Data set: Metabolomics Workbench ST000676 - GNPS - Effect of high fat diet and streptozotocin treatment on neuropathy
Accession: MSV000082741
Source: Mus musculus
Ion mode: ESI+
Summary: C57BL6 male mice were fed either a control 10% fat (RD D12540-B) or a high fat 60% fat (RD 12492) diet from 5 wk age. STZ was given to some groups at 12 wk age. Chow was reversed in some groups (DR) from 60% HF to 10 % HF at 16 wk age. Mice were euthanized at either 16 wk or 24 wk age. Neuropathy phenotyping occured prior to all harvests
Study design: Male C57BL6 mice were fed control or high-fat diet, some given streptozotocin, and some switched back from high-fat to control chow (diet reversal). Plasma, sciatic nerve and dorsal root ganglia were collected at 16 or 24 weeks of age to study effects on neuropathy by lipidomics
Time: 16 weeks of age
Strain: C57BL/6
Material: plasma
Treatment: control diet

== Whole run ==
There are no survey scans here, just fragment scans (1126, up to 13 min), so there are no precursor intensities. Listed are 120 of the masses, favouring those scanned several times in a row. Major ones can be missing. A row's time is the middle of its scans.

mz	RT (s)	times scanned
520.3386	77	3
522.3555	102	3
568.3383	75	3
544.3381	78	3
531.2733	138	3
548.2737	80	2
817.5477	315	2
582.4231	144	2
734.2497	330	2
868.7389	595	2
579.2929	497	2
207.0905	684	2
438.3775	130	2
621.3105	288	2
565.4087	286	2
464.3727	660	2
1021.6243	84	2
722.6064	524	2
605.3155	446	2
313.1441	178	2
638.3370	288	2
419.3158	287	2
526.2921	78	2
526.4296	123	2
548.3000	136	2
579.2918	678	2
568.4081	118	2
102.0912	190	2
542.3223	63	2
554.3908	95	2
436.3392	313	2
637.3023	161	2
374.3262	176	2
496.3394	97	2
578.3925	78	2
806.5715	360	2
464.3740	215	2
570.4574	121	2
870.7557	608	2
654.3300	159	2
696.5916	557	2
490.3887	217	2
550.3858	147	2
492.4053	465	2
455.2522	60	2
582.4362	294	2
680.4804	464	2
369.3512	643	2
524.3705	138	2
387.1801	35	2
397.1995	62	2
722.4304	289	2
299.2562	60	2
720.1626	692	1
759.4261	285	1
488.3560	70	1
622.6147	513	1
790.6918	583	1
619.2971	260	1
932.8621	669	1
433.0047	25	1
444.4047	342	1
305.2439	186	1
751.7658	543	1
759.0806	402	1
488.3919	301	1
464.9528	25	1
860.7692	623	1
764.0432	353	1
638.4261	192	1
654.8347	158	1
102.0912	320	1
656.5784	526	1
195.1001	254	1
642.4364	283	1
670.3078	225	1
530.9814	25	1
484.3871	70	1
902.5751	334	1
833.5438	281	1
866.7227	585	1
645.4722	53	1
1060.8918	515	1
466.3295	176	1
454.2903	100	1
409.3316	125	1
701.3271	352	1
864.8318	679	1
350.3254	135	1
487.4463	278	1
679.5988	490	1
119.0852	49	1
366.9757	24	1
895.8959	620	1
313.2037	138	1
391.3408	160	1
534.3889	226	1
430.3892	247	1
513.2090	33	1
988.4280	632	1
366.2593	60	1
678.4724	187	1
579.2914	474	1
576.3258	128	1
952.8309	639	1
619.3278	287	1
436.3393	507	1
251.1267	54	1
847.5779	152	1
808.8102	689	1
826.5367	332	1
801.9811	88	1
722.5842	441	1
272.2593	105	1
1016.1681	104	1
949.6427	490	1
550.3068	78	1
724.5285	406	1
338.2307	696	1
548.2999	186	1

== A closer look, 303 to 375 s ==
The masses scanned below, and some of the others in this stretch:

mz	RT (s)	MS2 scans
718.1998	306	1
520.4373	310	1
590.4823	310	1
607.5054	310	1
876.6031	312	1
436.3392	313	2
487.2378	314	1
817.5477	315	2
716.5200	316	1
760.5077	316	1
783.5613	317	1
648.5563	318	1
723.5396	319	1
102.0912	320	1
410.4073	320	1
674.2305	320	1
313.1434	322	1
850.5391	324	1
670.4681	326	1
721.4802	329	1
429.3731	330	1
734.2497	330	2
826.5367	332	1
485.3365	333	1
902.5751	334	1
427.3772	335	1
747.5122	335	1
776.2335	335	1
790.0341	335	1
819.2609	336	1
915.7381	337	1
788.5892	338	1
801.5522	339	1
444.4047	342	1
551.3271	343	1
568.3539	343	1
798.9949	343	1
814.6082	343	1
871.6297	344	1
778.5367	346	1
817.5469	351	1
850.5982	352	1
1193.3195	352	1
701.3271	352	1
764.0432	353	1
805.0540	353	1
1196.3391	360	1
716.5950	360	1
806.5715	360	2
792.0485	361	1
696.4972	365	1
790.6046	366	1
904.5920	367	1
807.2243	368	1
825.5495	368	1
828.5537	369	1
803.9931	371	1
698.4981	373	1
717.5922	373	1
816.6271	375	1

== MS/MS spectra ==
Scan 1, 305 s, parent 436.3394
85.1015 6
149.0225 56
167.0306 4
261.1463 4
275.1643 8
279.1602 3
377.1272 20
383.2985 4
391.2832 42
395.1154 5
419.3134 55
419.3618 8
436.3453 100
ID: Precursor loses NH3 to 419.3134, C2H7N to 391.2832. Fragments with one fitting formula: 85.1015 C6H13+.

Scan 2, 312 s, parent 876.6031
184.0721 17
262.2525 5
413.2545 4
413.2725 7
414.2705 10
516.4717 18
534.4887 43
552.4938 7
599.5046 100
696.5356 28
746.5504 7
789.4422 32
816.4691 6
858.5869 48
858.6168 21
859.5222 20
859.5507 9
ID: Best ion formula, uncertain: C46H86NO14+.

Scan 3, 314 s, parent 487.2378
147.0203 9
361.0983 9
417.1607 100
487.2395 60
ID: Ion C24H41O6P2+, likely [M+H]+ of C24H40O6P2; structure open.
Ranked candidates for C24H40O6P2 [M+H]+:
  20% CC(C)(C)COP1OCC2(CO1)COP(Oc1ccc(C(C)(C)C)cc1C(C)(C)C)OC2 (in silico)
  80% not listed
Assigned peaks:
  147.0203 C5H8O3P+
  361.0983 C15H23O6P2+
  417.1607 C19H31O6P2+
  487.2395 precursor

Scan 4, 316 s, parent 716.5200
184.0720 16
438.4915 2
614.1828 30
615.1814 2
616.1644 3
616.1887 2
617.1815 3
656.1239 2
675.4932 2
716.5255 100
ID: Best ion formula, uncertain: C39H75NO8P+.

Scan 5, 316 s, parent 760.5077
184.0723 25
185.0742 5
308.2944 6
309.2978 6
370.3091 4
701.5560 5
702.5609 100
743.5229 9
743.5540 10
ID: Ion formula C40H75NO10P+; adduct and structure open. This scan alone may not settle the call.

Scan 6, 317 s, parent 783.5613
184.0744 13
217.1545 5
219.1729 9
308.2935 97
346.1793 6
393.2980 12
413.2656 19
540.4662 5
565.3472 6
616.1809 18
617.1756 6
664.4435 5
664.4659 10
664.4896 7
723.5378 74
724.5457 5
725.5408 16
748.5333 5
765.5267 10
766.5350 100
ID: Precursor loses NH3 to 766.5350, C2H4O2 to 723.5378.

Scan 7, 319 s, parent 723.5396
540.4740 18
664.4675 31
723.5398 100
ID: A weak lead: SM 34:2;O2, C39H77N2O6P, [M+Na]+.
Assigned peaks:
  664.4675 C36H68NNaO6P+
  723.5398 precursor

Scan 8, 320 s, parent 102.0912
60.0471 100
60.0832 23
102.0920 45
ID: Best ion formula, uncertain: C5H12NO+. Some main peaks are unassigned, so the spectrum may be mixed.

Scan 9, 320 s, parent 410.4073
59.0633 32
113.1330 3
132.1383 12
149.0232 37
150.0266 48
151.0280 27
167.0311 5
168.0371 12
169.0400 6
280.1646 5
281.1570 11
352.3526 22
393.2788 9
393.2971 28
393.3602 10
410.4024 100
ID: Fragments with one fitting formula: 132.1383 C7H18NO+, 113.1330 C8H17+.

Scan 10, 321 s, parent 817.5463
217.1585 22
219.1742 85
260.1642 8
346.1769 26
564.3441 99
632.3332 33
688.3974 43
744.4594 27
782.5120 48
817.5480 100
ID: Ion C48H73N4O7+, likely [M+NH4]+ of C48H69N3O7; structure open. Likely class: Benzene and substituted derivatives.
Ranked candidates for C48H69N3O7 [M+NH4]+:
  12% CC(C)(C)c1cc(Cn2c(=O)n(Cc3cc(C(C)(C)C)c(O)c(C(C)(C)C)c3)c(=O)n(C(O)c3cc(C(C)(C)C)c(O)c(C(C)(C)C)c3)c2=O)cc(C(C)(C)C)c1O (in silico)
  4% CC(C)(C)c1cc(Cn2c(=O)n(Cc3cc(C(C)(C)C)c(O)c(C(C)(C)C)c3)c(=O)n(Cc3cc(C(C)(C)C)c(O)c(C(C)(C)CO)c3)c2=O)cc(C(C)(C)C)c1O (in silico)
  84% not listed
Assigned peaks:
  217.1585 C15H21O+
  219.1742 C15H23O+
  260.1642 C16H22NO2+
  346.1769 C18H24N3O4+
  564.3441 C33H46N3O5+
  632.3332 C36H46N3O7+
  688.3974 C40H54N3O7+
  744.4594 C44H62N3O7+
  782.5120 C48H68N3O6+
  817.5480 precursor

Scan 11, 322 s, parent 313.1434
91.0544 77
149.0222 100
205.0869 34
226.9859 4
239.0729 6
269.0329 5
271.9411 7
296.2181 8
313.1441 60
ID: [M+H]+ of C19H20O4; probably Benzyl butyl phthalate, CCCCOC(=O)c1ccccc1C(=O)OCc1ccccc1 or a near isomer. Likely class: Benzene and substituted derivatives.
Assigned peaks:
  91.0544 C7H7+
  149.0222 C8H5O3+
  205.0869 C12H13O3+
  313.1441 precursor

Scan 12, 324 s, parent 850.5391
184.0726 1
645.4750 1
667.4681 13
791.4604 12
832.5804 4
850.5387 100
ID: Ion C48H78NNaO8P+, likely [M+Na]+ of C48H78NO8P; structure open. Likely class: Glycerophospholipids.
Assigned peaks:
  791.4604 C45H69NaO8P+
  850.5387 precursor

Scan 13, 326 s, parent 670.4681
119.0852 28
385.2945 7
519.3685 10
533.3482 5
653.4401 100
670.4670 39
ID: Ion C40H64NO7+, likely [M+NH4]+ of C40H60O7; structure open.
Assigned peaks:
  119.0852 C9H11+
  385.2945 C22H41O5+
  519.3685 C31H51O6+
  533.3482 C31H49O7+
  653.4401 C40H61O7+
  670.4670 precursor

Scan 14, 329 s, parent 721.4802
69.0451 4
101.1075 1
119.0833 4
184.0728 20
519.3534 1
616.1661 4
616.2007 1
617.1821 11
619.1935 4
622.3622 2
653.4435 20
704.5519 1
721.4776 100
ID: Fragments with one fitting formula: 101.1075 C5H13N2+, 69.0451 C3H5N2+.

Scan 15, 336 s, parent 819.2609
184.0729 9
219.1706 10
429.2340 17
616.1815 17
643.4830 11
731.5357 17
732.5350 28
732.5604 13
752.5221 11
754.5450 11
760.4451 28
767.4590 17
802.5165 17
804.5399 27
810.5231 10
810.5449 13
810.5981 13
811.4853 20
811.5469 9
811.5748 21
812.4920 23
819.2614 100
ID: Precursor loses C8H13NO5 to 616.1815.

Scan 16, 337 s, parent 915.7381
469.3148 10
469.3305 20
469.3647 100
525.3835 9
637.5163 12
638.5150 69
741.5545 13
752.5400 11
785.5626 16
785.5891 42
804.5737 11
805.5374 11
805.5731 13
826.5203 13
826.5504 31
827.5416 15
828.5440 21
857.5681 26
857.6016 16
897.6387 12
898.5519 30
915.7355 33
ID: Best ion formula, uncertain: C58H100NaO6+. This scan alone may not settle the call.

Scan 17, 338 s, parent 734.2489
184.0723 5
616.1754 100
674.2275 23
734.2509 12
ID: Tentative formulas, best first: C31H44NO19+ 0.14. Precursor loses C2H4O2 to 674.2275.

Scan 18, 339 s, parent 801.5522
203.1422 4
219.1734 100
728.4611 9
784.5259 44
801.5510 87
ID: Tentatively Irganox 3114, CC(C)(C)c1cc(Cn2c(=O)n(Cc3cc(C(C)(C)C)c(O)c(C(C)(C)C)c3)c(=O)n(Cc3cc(C(C)(C)C)c(O)c(C(C)(C)C)c3)c2=O)cc(C(C)(C)C)c1O (C48H69N3O6, [M+NH4]+). Likely class: Benzene and substituted derivatives.
Ranked candidates for C48H69N3O6 [M+NH4]+:
  66% Irganox 3114, CC(C)(C)c1cc(Cn2c(=O)n(Cc3cc(C(C)(C)C)c(O)c(C(C)(C)C)c3)c(=O)n(Cc3cc(C(C)(C)C)c(O)c(C(C)(C)C)c3)c2=O)cc(C(C)(C)C)c1O
  34% not listed
Assigned peaks:
  203.1422 C14H19O+
  219.1734 C15H23O+
  728.4611 C44H62N3O6+
  784.5259 C48H70N3O6+
  801.5510 precursor

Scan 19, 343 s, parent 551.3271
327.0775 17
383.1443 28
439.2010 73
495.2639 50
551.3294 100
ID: Tentatively bis(2,4-ditert-butylphenyl) phenyl phosphate, CC(C)(C)c1ccc(OP(=O)(Oc2ccccc2)Oc2ccc(C(C)(C)C)cc2C(C)(C)C)c(C(C)(C)C)c1 (C34H47O4P, [M+H]+). Likely class: Organic phosphoric acids and derivatives.
Ranked candidates for C34H47O4P [M+H]+:
  55% bis(2,4-ditert-butylphenyl) phenyl phosphate, CC(C)(C)c1ccc(OP(=O)(Oc2ccccc2)Oc2ccc(C(C)(C)C)cc2C(C)(C)C)c(C(C)(C)C)c1
  45% not listed
Assigned peaks:
  327.0775 C18H16O4P+
  439.2010 C26H32O4P+
  495.2639 C30H40O4P+
  551.3294 precursor

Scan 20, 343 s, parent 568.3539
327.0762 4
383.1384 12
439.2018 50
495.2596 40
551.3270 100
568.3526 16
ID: Elutes with scan 19, and together they fit one molecule, C34H47O4P, as [M+H]+ there and [M+NH4]+ here. That would make the ion C34H51NO4P+.
Ranked candidates for C34H47O4P [M+NH4]+:
  22% bis(2,4-ditert-butylphenyl) phenyl phosphate, CC(C)(C)c1ccc(OP(=O)(Oc2ccccc2)Oc2ccc(C(C)(C)C)cc2C(C)(C)C)c(C(C)(C)C)c1
  12% CC(C)(C)c1ccc(OP(=O)(Oc2ccc(C(C)(C)C)cc2)Oc2ccc(C(C)(C)C)cc2C(C)(C)C)cc1 (in silico)
  66% not listed
Assigned peaks:
  327.0762 C18H16O4P+
  383.1384 C22H24O4P+
  439.2018 C26H32O4P+
  551.3270 C34H48O4P+
  568.3526 precursor

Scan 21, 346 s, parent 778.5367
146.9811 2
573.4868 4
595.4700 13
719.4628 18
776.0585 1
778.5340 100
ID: Best ion formula, uncertain: C42H78NNaO8P+.
Assigned peaks:
  146.9811 C2H5NaO4P+
  719.4628 C39H69NaO8P+
  778.5340 precursor

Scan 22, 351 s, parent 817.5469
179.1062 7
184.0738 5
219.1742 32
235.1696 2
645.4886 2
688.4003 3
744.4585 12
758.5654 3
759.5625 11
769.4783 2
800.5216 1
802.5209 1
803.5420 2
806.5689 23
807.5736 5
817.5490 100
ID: Ion formula C48H73N4O7+; adduct and structure open. Likely class: Benzene and substituted derivatives. This scan alone may not settle the call.
Ranked candidates for C48H69N3O7 [M+NH4]+:
  7% CC(C)(C)c1cc(Cn2c(=O)n(Cc3cc(C(C)(C)C)c(O)c(C(C)(C)C)c3)c(=O)n(Cc3cc(C(C)(C)C)c(O)c(C(C)(C)CO)c3)c2=O)cc(C(C)(C)C)c1O (in silico)
  5% CC(C)(C)c1cc(Cn2c(=O)n(Cc3cc(C(C)(C)C)c(O)c(C(C)(C)C)c3)c(=O)n(Cc3cc(C(C)(C)C)c(O)c(C(C)(C)C)c3O)c2=O)cc(C(C)(C)C)c1O (in silico)
  88% not listed
Assigned peaks:
  179.1062 C11H15O2+
  219.1742 C15H23O+
  235.1696 C15H23O2+
  645.4886 C43H65O4+
  744.4585 C44H62N3O7+
  800.5216 C48H70N3O7+
  817.5490 precursor

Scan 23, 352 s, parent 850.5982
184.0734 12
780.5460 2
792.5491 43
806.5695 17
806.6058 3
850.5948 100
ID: A weak lead: PC 40:6;O, C48H84NO9P, [M+H]+. This scan alone may not settle the call.
Assigned peaks:
  184.0734 C5H15NO4P+
  792.5491 C45H79NO8P+
  806.5695 C46H81NO8P+
  806.6058 C47H85NO7P+
  850.5948 precursor

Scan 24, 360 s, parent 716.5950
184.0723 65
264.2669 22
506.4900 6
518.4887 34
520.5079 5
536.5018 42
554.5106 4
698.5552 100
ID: Best ion formula, uncertain: C41H83NO6P+. Another ion of the same compound would help confirm this.

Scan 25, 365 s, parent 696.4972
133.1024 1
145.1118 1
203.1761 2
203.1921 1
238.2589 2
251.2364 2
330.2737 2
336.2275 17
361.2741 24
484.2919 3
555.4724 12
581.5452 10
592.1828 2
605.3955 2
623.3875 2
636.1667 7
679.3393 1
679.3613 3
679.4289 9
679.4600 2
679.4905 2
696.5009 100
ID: A weak lead: PE O-34:5, C39H70NO7P, [M+H]+. This scan alone may not settle the call.
Assigned peaks:
  251.2364 C17H31O+
  336.2275 C16H35NO4P+
  361.2741 C23H37O3+
  484.2919 C26H45O6P+•
  696.5009 precursor

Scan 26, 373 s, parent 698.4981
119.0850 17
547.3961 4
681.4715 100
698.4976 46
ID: Best ion formula, uncertain: C42H68NO7+.
Ranked candidates for C42H64O7 [M+NH4]+:
  14% CCCCCCCCCCCCCCCCCC(=O)OCC(O)C1OC(c2ccc(C)c(C)c2)OC2COC(c3ccc(C)c(C)c3)OC21
  86% not listed
Assigned peaks:
  119.0850 C9H11+
  547.3961 C33H55O6+
  681.4715 C42H65O7+
  698.4976 precursor

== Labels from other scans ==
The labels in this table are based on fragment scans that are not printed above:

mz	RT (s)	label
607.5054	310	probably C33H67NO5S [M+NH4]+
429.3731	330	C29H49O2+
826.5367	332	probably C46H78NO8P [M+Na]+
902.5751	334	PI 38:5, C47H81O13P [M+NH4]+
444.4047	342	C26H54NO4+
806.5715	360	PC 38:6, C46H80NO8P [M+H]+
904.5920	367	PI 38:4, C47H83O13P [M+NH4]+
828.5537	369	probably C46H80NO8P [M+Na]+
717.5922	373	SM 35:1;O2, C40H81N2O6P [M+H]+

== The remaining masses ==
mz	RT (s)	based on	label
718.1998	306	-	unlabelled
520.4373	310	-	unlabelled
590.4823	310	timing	probably [M+H]+ of the molecule that gives 607.5054 (C33H67NO5S)
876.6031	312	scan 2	tentatively C46H86NO14+
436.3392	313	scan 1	unlabelled
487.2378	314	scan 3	probably C24H40O6P2 [M+H]+
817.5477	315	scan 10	probably C48H69N3O7 [M+NH4]+
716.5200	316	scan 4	tentatively C39H75NO8P+
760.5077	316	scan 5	probably C40H75NO10P+
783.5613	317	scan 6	unlabelled
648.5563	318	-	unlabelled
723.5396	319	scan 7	tentatively SM 34:2;O2, C39H77N2O6P [M+Na]+
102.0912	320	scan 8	tentatively C5H12NO+ (the spectrum may be mixed)
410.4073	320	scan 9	unlabelled
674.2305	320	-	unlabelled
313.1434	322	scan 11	likely Benzyl butyl phthalate or an isomer, C19H20O4 [M+H]+, usually a lab contaminant
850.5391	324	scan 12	probably C48H78NO8P [M+Na]+
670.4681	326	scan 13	probably C40H60O7 [M+NH4]+
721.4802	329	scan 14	unlabelled
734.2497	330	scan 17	unlabelled
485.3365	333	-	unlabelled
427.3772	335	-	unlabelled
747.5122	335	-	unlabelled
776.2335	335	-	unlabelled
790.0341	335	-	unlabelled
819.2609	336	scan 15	unlabelled
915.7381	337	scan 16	tentatively C58H100NaO6+
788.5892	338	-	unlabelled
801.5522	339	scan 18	tentatively Irganox 3114, C48H69N3O6 [M+NH4]+, usually a lab contaminant
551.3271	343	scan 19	tentatively bis(2,4-ditert-butylphenyl) phenyl phosphate, C34H47O4P [M+H]+, usually a lab contaminant
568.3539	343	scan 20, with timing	probably [M+NH4]+ of the molecule that gives 551.3271 (tentatively bis(2,4-ditert-butylphenyl) phenyl phosphate), usually a lab contaminant
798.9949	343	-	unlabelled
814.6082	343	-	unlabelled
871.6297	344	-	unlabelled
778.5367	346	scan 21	tentatively C42H78NNaO8P+
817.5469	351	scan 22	probably C48H73N4O7+
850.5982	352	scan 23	tentatively PC 40:6;O, C48H84NO9P [M+H]+
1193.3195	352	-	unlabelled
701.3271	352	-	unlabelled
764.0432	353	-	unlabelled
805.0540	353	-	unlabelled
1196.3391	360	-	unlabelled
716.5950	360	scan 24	tentatively C41H83NO6P+
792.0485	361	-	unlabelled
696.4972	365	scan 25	tentatively PE O-34:5, C39H70NO7P [M+H]+
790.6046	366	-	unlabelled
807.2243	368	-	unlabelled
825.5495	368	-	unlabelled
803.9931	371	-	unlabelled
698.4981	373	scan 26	tentatively C42H68NO7+
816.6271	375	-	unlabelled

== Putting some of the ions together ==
- At 310 s, 2 masses probably come from one molecule, C33H67NO5S: 607.5054 [M+NH4]+ and 590.4823 [M+H]+.
- At 343 s, 2 masses probably come from one molecule, tentatively bis(2,4-ditert-butylphenyl) phenyl phosphate (C34H47O4P), usually a lab contaminant: 551.3271 [M+H]+ and 568.3539 [M+NH4]+.